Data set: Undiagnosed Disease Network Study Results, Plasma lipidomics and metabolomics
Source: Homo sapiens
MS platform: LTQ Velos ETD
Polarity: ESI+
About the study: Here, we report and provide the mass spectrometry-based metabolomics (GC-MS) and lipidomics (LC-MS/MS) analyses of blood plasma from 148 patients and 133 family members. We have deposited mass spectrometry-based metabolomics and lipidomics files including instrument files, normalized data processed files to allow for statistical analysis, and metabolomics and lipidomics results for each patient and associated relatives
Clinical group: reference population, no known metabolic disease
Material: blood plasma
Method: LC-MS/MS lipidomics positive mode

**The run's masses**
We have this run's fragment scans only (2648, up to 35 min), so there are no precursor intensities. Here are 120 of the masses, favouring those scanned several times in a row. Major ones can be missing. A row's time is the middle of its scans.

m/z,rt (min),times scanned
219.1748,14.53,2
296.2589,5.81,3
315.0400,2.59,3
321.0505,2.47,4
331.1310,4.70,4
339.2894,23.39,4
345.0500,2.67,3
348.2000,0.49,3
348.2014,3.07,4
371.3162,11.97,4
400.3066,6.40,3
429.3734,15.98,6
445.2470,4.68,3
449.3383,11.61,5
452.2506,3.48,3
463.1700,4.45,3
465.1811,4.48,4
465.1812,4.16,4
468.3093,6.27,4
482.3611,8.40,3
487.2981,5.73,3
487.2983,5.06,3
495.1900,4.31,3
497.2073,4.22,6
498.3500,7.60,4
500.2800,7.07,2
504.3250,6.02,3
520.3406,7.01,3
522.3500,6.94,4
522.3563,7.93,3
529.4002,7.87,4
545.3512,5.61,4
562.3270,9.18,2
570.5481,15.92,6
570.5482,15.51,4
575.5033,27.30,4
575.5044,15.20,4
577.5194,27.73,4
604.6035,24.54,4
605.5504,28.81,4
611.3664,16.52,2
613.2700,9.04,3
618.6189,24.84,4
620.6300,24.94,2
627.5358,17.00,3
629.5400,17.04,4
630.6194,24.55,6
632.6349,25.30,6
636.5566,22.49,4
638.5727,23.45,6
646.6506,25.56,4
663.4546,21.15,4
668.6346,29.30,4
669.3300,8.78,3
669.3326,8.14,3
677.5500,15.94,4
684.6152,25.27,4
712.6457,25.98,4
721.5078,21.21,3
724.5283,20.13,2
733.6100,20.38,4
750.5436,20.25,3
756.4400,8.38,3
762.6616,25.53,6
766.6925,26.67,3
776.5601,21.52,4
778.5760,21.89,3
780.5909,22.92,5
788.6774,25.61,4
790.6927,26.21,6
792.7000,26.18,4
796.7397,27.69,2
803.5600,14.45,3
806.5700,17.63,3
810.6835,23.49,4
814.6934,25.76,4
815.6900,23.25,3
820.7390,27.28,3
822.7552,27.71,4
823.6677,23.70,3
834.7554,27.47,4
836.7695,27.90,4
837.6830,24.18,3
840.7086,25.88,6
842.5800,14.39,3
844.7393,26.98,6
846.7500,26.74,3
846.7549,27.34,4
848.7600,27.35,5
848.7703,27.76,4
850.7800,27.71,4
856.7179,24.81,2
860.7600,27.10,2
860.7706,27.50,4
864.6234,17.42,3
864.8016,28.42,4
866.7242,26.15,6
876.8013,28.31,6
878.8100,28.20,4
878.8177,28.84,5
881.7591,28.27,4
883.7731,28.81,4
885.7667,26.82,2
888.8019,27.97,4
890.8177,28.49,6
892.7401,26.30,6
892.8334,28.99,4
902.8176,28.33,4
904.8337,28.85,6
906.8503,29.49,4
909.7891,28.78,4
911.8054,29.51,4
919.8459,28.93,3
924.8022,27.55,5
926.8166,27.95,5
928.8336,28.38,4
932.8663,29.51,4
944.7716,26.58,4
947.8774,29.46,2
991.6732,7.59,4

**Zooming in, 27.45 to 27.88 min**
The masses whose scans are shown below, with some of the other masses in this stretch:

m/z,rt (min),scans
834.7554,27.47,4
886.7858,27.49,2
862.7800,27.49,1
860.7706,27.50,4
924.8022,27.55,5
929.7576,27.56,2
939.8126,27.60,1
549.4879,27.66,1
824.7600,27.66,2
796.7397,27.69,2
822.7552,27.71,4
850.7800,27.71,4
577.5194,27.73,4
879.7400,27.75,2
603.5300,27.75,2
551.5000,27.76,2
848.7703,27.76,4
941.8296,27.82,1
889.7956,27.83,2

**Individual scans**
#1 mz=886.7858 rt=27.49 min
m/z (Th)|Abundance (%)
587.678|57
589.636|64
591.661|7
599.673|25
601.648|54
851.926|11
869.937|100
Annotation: Best ion formula, uncertain: C56H104NO6+.

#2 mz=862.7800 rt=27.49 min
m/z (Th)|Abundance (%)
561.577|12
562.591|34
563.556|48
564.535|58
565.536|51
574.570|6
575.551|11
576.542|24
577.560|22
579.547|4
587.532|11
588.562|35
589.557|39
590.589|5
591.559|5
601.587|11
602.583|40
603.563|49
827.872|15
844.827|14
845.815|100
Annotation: Composition C54H102NO6+; not identified further. The selected precursor is its M+2 isotope peak.

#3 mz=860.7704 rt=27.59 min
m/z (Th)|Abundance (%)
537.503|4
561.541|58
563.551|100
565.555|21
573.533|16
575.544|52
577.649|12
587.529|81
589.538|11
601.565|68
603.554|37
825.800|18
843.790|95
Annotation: Best ion formula, uncertain: C54H102NO6+.

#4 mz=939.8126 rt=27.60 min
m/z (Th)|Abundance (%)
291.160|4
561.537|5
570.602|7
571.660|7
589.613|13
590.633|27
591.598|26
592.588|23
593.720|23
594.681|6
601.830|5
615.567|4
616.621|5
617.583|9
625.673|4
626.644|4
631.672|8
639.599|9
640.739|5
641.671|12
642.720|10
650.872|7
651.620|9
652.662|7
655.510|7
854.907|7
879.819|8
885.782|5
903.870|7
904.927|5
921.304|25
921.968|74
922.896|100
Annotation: Best ion formula, uncertain: C59H107N2O6+. This ion alone may not settle the call.

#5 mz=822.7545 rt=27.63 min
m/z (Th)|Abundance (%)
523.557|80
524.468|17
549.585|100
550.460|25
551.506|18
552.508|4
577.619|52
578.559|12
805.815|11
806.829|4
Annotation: Composition C51H100NO6+; not identified further. Likely class: Glycerolipids. This scan alone may not settle the call.

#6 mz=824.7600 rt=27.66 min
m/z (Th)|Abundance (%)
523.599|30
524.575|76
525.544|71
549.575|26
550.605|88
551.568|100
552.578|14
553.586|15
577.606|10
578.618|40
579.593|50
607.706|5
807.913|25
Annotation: Best ion formula, uncertain: C51H100NO6+. The selected precursor is its M+2 isotope peak.

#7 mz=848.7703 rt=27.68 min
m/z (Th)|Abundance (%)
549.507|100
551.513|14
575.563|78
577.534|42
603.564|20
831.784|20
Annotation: Best ion formula, uncertain: C53H102NO6+.

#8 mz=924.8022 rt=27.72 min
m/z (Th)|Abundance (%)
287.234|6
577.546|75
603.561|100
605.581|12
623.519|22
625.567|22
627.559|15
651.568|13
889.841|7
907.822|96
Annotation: Best ion formula, uncertain: C59H106NO6+.

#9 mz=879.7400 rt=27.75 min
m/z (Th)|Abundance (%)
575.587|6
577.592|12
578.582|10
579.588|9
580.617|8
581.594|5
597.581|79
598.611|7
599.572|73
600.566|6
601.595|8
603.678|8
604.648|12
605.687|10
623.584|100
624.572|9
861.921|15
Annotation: Composition C55H100NaO6+; not identified further. This scan alone may not settle the call.

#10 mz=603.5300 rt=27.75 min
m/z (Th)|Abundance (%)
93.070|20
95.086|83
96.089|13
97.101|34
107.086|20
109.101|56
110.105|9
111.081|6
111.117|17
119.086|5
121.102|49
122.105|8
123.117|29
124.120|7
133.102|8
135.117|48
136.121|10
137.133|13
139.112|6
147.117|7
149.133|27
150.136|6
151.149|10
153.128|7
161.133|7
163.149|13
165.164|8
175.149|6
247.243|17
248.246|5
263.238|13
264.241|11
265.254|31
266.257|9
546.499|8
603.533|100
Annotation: Ranked ion formulas (unconfirmed): C34H71N2O6+ 0.49. Small ions: 135.117 C10H15+, 121.102 C9H13+, 109.101 C8H13+, 97.101 C7H13+, 95.086 C7H11+.

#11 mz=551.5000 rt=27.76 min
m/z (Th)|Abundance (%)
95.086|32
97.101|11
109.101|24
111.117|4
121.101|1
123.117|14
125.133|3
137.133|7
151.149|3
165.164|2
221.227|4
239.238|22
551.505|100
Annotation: Small ions: 137.133 C10H17+, 123.117 C9H15+, 109.101 C8H13+, 97.101 C7H13+, 95.086 C7H11+.

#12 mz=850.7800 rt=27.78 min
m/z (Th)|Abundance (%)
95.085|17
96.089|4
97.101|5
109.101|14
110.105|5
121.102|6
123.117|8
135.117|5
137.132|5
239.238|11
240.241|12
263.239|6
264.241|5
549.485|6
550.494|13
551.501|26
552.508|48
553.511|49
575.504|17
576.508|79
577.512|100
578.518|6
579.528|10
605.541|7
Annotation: Best ion formula, uncertain: C53H102NO6+. The selected precursor is its M+2 isotope peak.

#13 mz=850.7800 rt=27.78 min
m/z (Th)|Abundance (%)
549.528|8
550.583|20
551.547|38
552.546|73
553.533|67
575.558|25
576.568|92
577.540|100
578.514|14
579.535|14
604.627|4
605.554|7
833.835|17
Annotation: Best ion formula, uncertain: C53H102NO6+. The selected precursor is its M+2 isotope peak.

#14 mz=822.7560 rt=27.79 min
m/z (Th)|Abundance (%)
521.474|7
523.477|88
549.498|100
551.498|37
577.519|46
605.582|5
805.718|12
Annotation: Composition C51H100NO6+; not identified further. This scan alone may not settle the call.

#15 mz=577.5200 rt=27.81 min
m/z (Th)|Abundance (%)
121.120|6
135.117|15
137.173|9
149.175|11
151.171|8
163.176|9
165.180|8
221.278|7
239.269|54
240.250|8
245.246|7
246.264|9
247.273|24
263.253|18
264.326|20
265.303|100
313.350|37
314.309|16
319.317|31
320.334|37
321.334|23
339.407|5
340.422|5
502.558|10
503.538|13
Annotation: Composition C37H69O4+; not identified further. This scan alone may not settle the call.

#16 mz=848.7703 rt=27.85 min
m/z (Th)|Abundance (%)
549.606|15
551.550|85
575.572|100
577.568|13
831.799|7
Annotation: Composition C53H102NO6+; not identified further. This scan alone may not settle the call.

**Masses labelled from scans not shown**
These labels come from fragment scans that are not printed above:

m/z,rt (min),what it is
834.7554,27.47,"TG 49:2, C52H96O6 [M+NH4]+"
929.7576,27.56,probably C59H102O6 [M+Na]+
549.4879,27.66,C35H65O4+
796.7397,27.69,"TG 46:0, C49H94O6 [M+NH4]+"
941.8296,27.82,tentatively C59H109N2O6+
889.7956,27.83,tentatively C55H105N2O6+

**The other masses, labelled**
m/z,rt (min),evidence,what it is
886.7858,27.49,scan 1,tentatively C56H104NO6+
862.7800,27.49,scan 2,perhaps an isotope peak of C54H102NO6+
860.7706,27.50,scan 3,tentatively C54H102NO6+
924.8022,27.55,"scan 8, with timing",probably [M+NH4]+ of the molecule that gives 929.7576 (C59H102O6)
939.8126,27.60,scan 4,tentatively C59H107N2O6+
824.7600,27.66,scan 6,perhaps an isotope peak of C51H100NO6+
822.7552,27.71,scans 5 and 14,probably C51H100NO6+
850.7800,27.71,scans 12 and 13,perhaps an isotope peak of C53H102NO6+
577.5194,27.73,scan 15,probably C37H69O4+
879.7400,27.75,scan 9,probably C55H100NaO6+
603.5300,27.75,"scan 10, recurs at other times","unassigned (perhaps background, or a peak's tail)"
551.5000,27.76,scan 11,unassigned
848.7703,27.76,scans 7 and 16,tentatively C53H102NO6+

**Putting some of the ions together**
- At 27.56 min, 2 masses probably come from one molecule, C59H102O6: 929.7576 [M+Na]+ and 924.8022 [M+NH4]+.